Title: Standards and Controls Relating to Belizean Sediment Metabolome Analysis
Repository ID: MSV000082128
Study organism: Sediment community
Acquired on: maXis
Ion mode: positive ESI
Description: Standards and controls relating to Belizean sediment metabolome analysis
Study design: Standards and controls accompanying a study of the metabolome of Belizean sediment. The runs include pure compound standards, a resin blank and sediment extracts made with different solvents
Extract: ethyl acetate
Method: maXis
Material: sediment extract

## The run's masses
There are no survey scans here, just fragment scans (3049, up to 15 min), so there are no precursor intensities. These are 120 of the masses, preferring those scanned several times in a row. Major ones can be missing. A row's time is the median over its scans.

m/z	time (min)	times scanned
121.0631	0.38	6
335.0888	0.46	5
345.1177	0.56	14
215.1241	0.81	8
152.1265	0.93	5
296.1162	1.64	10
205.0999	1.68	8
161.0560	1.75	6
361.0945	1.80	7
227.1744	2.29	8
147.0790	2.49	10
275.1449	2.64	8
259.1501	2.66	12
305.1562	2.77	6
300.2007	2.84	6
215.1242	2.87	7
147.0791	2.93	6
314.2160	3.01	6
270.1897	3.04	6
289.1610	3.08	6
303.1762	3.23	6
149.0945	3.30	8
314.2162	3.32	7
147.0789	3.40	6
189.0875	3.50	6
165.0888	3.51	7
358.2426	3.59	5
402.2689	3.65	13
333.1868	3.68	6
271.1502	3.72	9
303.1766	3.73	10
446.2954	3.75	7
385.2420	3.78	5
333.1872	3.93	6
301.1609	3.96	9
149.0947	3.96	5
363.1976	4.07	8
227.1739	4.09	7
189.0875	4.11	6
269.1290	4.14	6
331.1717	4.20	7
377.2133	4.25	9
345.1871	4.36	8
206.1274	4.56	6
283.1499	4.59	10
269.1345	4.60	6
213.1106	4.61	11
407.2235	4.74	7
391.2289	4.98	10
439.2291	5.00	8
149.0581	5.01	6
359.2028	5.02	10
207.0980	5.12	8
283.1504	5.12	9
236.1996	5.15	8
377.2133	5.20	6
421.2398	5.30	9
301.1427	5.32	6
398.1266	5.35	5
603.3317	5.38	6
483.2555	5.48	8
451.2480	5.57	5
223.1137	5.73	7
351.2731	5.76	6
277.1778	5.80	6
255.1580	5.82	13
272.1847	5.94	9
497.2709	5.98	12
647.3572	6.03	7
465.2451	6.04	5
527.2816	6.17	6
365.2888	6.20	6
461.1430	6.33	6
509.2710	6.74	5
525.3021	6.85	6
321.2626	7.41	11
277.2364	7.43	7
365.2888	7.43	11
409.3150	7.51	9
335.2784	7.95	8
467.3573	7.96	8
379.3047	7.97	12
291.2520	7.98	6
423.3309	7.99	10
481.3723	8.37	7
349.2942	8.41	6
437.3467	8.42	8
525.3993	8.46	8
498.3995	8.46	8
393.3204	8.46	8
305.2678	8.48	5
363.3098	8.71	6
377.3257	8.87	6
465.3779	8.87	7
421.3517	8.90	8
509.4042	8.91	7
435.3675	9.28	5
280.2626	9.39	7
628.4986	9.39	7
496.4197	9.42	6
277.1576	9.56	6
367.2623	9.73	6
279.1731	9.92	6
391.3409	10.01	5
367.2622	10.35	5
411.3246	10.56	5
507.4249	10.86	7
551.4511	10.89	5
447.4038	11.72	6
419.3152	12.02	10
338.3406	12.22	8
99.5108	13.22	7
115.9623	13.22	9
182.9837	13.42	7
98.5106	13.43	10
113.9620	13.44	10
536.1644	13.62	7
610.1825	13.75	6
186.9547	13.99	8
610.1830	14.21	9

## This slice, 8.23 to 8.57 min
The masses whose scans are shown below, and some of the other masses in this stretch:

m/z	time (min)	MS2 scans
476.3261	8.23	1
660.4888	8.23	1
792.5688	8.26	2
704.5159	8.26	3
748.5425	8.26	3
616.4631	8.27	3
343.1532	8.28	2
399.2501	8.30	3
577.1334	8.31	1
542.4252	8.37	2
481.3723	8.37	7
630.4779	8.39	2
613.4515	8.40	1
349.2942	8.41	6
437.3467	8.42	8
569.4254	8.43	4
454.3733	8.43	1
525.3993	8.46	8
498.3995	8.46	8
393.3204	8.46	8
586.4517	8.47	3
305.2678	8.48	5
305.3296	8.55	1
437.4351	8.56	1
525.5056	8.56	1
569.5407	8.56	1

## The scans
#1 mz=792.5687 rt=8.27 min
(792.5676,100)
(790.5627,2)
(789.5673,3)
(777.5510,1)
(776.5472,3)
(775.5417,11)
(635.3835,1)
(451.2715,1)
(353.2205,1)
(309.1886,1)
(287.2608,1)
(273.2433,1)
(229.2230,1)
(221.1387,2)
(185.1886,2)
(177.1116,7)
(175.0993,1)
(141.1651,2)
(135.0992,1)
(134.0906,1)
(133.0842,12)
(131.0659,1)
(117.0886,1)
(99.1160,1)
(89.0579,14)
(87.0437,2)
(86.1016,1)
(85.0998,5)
Low-mass fragments fit 99.1160 C7H15+, 87.0437 C4H7O2+.

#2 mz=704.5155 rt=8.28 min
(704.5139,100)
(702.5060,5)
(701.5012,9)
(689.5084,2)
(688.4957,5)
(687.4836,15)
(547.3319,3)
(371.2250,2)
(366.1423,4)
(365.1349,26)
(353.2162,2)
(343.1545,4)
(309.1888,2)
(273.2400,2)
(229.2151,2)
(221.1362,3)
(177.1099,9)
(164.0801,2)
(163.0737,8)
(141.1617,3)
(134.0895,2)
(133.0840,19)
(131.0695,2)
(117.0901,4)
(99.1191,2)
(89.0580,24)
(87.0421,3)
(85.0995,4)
Composition C34H74NO13+; not identified further. A better scan would help confirm this.

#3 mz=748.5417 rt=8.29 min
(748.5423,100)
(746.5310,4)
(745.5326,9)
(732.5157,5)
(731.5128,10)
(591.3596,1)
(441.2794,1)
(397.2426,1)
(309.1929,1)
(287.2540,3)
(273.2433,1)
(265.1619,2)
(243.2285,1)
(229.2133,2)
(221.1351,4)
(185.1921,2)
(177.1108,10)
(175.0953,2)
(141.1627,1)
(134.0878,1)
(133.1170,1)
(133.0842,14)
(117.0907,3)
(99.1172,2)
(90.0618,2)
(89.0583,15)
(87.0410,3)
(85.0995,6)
Neutral losses: NH3 to 731.5128. Low-mass fragments fit 141.1627 C10H21+, 117.0907 C6H13O2+.

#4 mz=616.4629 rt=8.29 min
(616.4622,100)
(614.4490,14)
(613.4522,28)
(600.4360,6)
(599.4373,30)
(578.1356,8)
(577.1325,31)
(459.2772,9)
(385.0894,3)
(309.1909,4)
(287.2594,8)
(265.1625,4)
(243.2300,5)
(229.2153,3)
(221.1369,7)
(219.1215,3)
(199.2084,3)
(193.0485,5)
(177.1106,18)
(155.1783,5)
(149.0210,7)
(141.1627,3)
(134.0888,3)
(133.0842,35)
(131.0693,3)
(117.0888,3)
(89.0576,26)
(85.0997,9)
Tentative composition C30H66NO11+.

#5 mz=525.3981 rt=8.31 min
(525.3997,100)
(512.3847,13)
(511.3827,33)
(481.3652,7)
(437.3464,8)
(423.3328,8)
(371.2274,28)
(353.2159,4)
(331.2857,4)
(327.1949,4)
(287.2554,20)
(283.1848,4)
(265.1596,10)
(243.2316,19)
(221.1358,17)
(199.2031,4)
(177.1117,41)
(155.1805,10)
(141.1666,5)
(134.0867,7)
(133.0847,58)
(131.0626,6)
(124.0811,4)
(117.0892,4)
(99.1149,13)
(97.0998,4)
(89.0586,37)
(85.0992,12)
Low-mass fragments fit 89.0586 C4H9O2+. Possible markers: 89.0586 (polyethylene glycol unit). Candidate ion formulas, none certain: C27H57O9+ 0.28.

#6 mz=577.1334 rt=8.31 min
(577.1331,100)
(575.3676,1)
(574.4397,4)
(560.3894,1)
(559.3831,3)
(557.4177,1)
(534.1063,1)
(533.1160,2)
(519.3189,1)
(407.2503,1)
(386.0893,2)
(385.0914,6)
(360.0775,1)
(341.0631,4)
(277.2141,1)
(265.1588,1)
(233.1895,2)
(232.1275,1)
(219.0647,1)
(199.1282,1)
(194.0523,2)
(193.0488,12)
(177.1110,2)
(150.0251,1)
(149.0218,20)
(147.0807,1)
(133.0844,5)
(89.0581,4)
Ion C30H25O12+, likely [M+H]+ of C30H24O12; structure open.
Annotated peaks: 133.0844: C6H13O3+ | 149.0218: C8H5O3+ | 193.0488: C10H9O4+ | 341.0631: C18H13O7+ | 577.1331: precursor

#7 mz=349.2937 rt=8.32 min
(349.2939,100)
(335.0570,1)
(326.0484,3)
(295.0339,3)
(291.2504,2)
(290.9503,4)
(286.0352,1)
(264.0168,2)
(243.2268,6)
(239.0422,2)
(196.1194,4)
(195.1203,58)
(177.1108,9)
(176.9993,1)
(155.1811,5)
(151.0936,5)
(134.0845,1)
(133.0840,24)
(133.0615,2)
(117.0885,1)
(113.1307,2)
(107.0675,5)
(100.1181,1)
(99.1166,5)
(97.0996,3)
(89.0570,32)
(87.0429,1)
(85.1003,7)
Composition C19H41O5+; not identified further. A better scan would help confirm this.

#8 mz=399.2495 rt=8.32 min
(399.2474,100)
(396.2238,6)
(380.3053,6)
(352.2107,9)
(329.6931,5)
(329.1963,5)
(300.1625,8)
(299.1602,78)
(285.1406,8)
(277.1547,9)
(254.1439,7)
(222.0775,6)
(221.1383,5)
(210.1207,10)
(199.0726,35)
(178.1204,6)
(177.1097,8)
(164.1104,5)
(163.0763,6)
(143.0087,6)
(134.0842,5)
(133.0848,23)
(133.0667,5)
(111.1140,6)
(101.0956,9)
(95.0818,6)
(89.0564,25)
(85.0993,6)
[M+H]+ of C18H39O7P; best candidate, uncertain: Tri(butoxyethyl)phosphate, CCCCOCCOP(=O)(OCCOCCCC)OCCOCCCC. Likely class: Organic phosphoric acids and derivatives.
Structure candidates for C18H39O7P [M+H]+, most likely first: Tri(butoxyethyl)phosphate, CCCCOCCOP(=O)(OCCOCCCC)OCCOCCCC: 62% | something else: 38%
Annotated peaks: 101.0956: C6H13O+ | 133.0848: C6H13O3+ | 143.0087: C2H8O5P+ | 199.0726: C6H16O5P+ | 299.1602: C12H28O6P+ | 399.2474: precursor

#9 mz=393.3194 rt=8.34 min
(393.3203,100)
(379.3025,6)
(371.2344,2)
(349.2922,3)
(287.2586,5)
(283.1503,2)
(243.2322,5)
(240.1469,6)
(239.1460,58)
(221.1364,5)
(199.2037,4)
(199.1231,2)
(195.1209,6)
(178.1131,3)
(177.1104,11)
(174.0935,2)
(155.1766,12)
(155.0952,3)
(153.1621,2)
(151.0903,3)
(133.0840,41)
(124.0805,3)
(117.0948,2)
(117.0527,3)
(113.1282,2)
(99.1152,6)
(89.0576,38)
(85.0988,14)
Composition C21H45O6+; not identified further. A better scan would help confirm this.

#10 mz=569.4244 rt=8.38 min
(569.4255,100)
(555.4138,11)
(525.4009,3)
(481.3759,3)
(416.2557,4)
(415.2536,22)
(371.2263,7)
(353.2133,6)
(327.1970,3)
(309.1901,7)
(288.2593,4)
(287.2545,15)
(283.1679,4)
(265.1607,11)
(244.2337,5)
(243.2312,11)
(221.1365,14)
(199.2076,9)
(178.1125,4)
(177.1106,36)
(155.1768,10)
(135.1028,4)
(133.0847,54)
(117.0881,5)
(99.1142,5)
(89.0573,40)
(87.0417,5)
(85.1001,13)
Low-mass fragments fit 133.0847 C6H13O3+, 85.1001 C6H13+. Possible markers: 133.0847 (polyethylene glycol unit).

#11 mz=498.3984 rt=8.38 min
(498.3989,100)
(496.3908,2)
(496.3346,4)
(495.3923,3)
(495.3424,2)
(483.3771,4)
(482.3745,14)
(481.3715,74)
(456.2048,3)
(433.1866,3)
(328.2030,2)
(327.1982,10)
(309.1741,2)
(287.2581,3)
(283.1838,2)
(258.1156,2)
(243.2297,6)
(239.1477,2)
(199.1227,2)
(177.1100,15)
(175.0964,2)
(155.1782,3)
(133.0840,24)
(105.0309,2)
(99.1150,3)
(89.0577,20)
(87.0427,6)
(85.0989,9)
Ion C25H56NO8+, likely [M+NH4]+ of C25H52O8; structure open. Likely class: Organooxygen compounds. A better scan would help confirm this.
Structure candidates for C25H52O8 [M+NH4]+, most likely first: CCCCCCCCCCCOCCOCCOCCOCCOCCOCCOCCO: 38% | something else: 62%
Annotated peaks: 87.0427: C4H7O2+ | 177.1100: C8H17O4+ | 243.2297: C15H31O2+ | 327.1982: C14H31O8+ | 481.3715: C25H53O8+ | 498.3989: precursor

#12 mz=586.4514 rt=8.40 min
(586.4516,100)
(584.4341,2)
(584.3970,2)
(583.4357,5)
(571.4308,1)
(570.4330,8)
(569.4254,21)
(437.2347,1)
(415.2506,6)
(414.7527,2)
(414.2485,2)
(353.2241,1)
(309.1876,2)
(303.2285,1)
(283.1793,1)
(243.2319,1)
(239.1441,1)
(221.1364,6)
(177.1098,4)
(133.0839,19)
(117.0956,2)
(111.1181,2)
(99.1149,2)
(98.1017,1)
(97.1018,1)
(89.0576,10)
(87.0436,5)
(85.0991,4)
Tentative composition C29H64NO10+. A better scan would help confirm this.

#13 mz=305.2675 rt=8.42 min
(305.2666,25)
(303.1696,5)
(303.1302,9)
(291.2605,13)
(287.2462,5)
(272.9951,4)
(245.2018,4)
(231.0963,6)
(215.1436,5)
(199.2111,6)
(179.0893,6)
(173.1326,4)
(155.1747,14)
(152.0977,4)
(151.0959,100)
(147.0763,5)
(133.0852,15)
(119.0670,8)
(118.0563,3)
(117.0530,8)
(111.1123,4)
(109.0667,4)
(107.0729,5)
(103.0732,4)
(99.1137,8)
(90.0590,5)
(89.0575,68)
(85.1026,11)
Ion C17H37O4+, likely [M+H]+ of C17H36O4; structure open. Likely class: Organooxygen compounds.
Structure candidates for C17H36O4 [M+H]+, most likely first: 2-[2-(2-undecoxyethoxy)ethoxy]ethanol, CCCCCCCCCCCOCCOCCOCCO: 29% | 2-[2-[2-(3-methyldecoxy)ethoxy]ethoxy]ethanol, CCCCCCCC(C)CCOCCOCCOCCO: 8% | 2-[2-[2-(2-methyldecoxy)ethoxy]ethoxy]ethanol, CCCCCCCCC(C)COCCOCCOCCO: 4% | 2-[2-[2-(2-ethylnonoxy)ethoxy]ethoxy]ethanol, CCCCCCCC(CC)COCCOCCOCCO: 3% | something else: 56%
Annotated peaks: 117.0530: C5H9O3+ | 151.0959: C6H15O4+ | 305.2666: precursor

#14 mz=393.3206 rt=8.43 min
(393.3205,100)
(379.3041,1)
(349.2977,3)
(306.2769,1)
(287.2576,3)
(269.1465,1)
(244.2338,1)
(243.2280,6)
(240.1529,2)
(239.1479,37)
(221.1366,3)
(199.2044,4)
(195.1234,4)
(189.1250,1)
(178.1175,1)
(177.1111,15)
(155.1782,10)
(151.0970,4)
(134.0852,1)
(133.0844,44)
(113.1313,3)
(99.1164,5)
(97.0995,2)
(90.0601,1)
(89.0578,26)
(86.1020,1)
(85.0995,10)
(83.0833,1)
Ion C21H45O6+, likely [M+H]+ of C21H44O6; structure open. Likely class: Organooxygen compounds.
Structure candidates for C21H44O6 [M+H]+, most likely first: 2-[2-[2-[2-(2-undecoxyethoxy)ethoxy]ethoxy]ethoxy]ethanol, CCCCCCCCCCCOCCOCCOCCOCCOCCO: 18% | CCCCCCCCCC(C)OCCOCCOCCOCCOCCO: 12% | something else: 70%
Annotated peaks: 99.1164: C7H15+ | 113.1313: C8H17+ | 155.1782: C11H23+ | 199.2044: C13H27O+ | 239.1479: C10H23O6+ | 393.3205: precursor

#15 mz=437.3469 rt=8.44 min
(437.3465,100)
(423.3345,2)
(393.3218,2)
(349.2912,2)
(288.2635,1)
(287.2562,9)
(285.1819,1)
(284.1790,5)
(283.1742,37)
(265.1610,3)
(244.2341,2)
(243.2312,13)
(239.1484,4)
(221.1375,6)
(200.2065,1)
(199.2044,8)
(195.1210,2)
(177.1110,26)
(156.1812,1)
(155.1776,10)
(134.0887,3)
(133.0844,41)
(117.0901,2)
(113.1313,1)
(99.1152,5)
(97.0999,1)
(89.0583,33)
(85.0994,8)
Ion C23H49O7+, likely [M+H]+ of C23H48O7; structure open. Likely class: Organooxygen compounds.
Structure candidates for C23H48O7 [M+H]+, most likely first: CCCCCCCCCCCOCCOCCOCCOCCOCCOCCO: 40% | something else: 60%
Annotated peaks: 89.0583: C4H9O2+ | 99.1152: C7H15+ | 117.0901: C6H13O2+ | 133.0844: C6H13O3+ | 155.1776: C11H23+ | 177.1110: C8H17O4+ | 195.1210: C8H19O5+ | 199.2044: C13H27O+ | 221.1375: C10H21O5+ | 243.2312: C15H31O2+ | 283.1742: C12H27O7+ | 287.2562: C17H35O3+ | 349.2912: C19H41O5+ | 437.3465: precursor

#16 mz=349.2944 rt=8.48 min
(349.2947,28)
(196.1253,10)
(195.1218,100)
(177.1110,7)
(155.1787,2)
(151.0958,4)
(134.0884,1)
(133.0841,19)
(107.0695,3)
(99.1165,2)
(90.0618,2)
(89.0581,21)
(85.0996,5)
Ion C19H41O5+, likely [M+H]+ of C19H40O5; structure open. Likely class: Organooxygen compounds.
Structure candidates for C19H40O5 [M+H]+, most likely first: 2-[2-[2-(2-undecoxyethoxy)ethoxy]ethoxy]ethanol, CCCCCCCCCCCOCCOCCOCCOCCO: 7% | 2-[2-[2-(2-undecan-2-yloxyethoxy)ethoxy]ethoxy]ethanol, CCCCCCCCCC(C)OCCOCCOCCOCCO: 6% | something else: 87%
Annotated peaks: 85.0996: C6H13+ | 195.1218: C8H19O5+ | 349.2947: precursor

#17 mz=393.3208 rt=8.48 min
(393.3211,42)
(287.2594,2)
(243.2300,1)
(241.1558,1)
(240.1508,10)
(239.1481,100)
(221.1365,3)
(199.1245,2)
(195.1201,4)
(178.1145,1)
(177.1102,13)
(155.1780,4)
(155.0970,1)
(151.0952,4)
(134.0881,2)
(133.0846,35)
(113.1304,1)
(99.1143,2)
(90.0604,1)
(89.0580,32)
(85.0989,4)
Ion C21H45O6+, likely [M+H]+ of C21H44O6; structure open. Likely class: Organooxygen compounds.
Structure candidates for C21H44O6 [M+H]+, most likely first: 2-[2-[2-[2-(2-undecoxyethoxy)ethoxy]ethoxy]ethoxy]ethanol, CCCCCCCCCCCOCCOCCOCCOCCOCCO: 18% | CCCCCCCCCC(C)OCCOCCOCCOCCOCCO: 12% | something else: 70%
Annotated peaks: 239.1481: C10H23O6+ | 393.3211: precursor

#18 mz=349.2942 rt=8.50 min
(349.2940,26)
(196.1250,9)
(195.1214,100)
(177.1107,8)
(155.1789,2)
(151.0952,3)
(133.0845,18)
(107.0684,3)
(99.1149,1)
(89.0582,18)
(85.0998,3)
Ion C19H41O5+, likely [M+H]+ of C19H40O5; structure open. Likely class: Organooxygen compounds.
Structure candidates for C19H40O5 [M+H]+, most likely first: 2-[2-[2-(2-undecoxyethoxy)ethoxy]ethoxy]ethanol, CCCCCCCCCCCOCCOCCOCCOCCO: 7% | 2-[2-[2-(2-undecan-2-yloxyethoxy)ethoxy]ethoxy]ethanol, CCCCCCCCCC(C)OCCOCCOCCOCCO: 6% | something else: 87%
Annotated peaks: 195.1214: C8H19O5+ | 349.2940: precursor

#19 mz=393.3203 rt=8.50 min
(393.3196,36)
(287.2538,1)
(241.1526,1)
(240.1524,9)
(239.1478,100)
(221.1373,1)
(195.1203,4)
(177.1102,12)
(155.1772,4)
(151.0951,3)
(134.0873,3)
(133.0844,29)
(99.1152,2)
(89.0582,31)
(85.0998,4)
Ion C21H45O6+, likely [M+H]+ of C21H44O6; structure open. Likely class: Organooxygen compounds.
Structure candidates for C21H44O6 [M+H]+, most likely first: 2-[2-[2-[2-(2-undecoxyethoxy)ethoxy]ethoxy]ethoxy]ethanol, CCCCCCCCCCCOCCOCCOCCOCCOCCO: 18% | CCCCCCCCCC(C)OCCOCCOCCOCCOCCO: 12% | something else: 70%
Annotated peaks: 85.0998: C6H13+ | 239.1478: C10H23O6+ | 393.3196: precursor

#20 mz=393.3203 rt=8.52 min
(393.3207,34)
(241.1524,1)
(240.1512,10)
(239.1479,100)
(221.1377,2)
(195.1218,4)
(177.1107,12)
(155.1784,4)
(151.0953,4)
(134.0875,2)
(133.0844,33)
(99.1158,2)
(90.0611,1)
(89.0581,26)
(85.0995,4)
Ion C21H45O6+, likely [M+H]+ of C21H44O6; structure open. Likely class: Organooxygen compounds.
Structure candidates for C21H44O6 [M+H]+, most likely first: 2-[2-[2-[2-(2-undecoxyethoxy)ethoxy]ethoxy]ethoxy]ethanol, CCCCCCCCCCCOCCOCCOCCOCCOCCO: 18% | CCCCCCCCCC(C)OCCOCCOCCOCCOCCO: 12% | something else: 70%
Annotated peaks: 151.0953: C6H15O4+ | 155.1784: C11H23+ | 239.1479: C10H23O6+ | 393.3207: precursor

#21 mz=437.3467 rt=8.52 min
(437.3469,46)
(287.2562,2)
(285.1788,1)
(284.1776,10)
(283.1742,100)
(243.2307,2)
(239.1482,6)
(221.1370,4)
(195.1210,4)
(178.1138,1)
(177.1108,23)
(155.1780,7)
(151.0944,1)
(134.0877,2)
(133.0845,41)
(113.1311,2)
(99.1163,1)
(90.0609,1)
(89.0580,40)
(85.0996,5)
Ion C23H49O7+, likely [M+H]+ of C23H48O7; structure open. Likely class: Organooxygen compounds.
Structure candidates for C23H48O7 [M+H]+, most likely first: CCCCCCCCCCCOCCOCCOCCOCCOCCOCCO: 40% | something else: 60%
Annotated peaks: 133.0845: C6H13O3+ | 155.1780: C11H23+ | 177.1108: C8H17O4+ | 195.1210: C8H19O5+ | 221.1370: C10H21O5+ | 239.1482: C10H23O6+ | 283.1742: C12H27O7+ | 437.3469: precursor

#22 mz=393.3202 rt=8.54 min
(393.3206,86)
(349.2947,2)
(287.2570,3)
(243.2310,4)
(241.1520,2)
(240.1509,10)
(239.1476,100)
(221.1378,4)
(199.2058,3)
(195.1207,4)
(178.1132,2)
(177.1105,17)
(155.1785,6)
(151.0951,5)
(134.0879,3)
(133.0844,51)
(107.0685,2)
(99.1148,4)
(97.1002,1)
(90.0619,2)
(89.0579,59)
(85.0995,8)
Ion C21H45O6+, likely [M+H]+ of C21H44O6; structure open. Likely class: Organooxygen compounds.
Structure candidates for C21H44O6 [M+H]+, most likely first: 2-[2-[2-[2-(2-undecoxyethoxy)ethoxy]ethoxy]ethoxy]ethanol, CCCCCCCCCCCOCCOCCOCCOCCOCCO: 18% | CCCCCCCCCC(C)OCCOCCOCCOCCOCCO: 12% | something else: 70%
Annotated peaks: 151.0951: C6H15O4+ | 155.1785: C11H23+ | 195.1207: C8H19O5+ | 239.1476: C10H23O6+ | 393.3206: precursor

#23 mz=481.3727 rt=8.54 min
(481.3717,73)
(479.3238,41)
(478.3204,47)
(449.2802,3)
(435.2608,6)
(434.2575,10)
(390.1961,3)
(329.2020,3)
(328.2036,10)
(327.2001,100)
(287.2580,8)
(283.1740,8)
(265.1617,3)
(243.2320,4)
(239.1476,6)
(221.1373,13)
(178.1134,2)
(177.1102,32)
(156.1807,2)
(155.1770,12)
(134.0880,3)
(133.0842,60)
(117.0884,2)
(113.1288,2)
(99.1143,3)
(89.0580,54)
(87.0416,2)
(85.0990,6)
Composition C25H53O8+; not identified further. This ion alone may not settle the call.
Annotated peaks: 133.0842: C6H13O3+ | 177.1102: C8H17O4+ | 221.1373: C10H21O5+ | 239.1476: C10H23O6+ | 283.1740: C12H27O7+ | 327.2001: C14H31O8+ | 481.3717: precursor

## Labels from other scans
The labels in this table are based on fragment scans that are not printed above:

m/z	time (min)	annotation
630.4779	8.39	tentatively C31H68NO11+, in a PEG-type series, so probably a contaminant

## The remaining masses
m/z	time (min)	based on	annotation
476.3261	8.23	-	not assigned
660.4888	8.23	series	likely a PEG-type polymer or detergent, one of a series 44.026 Da apart in neutral mass
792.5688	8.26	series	likely a PEG-type polymer or detergent, one of a series 44.026 Da apart in neutral mass
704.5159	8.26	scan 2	probably C34H74NO13+, in a PEG-type series, so probably a contaminant
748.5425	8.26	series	likely a PEG-type polymer or detergent, one of a series 44.026 Da apart in neutral mass
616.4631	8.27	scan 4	tentatively C30H66NO11+, in a PEG-type series, so probably a contaminant
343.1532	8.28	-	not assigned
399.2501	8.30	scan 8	tentatively Tri(butoxyethyl)phosphate, C18H39O7P [M+H]+, usually a lab contaminant
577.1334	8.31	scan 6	probably C30H24O12 [M+H]+
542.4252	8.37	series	likely a PEG-type polymer or detergent, one of a series 44.026 Da apart in neutral mass
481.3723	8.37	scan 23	probably C25H53O8+, in a PEG-type series, so probably a contaminant
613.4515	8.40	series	likely a PEG-type polymer or detergent, one of a series 44.026 Da apart in neutral mass
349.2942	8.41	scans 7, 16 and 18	probably C19H40O5 [M+H]+, in a PEG-type series, so probably a contaminant
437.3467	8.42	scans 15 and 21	probably C23H48O7 [M+H]+, in a PEG-type series, so probably a contaminant
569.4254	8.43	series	likely a PEG-type polymer or detergent, one of a series 44.026 Da apart in neutral mass
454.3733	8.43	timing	probably [M+NH4]+ of the molecule that gives 437.3467 (C23H48O7), in a PEG-type series, so probably a contaminant
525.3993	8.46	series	likely a PEG-type polymer or detergent, one of a series 44.026 Da apart in neutral mass
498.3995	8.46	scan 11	probably C25H52O8 [M+NH4]+, in a PEG-type series, so probably a contaminant
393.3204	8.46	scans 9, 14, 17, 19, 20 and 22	probably C21H44O6 [M+H]+, in a PEG-type series, so probably a contaminant
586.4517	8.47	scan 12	tentatively C29H64NO10+, in a PEG-type series, so probably a contaminant
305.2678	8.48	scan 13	probably C17H36O4 [M+H]+, in a PEG-type series, so probably a contaminant
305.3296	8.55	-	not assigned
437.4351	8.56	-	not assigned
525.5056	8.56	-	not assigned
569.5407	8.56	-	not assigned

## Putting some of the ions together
- At 8.42 min, 2 masses probably come from one molecule, C23H48O7, in a PEG-type series, so probably a contaminant: 437.3467 [M+H]+ and 454.3733 [M+NH4]+.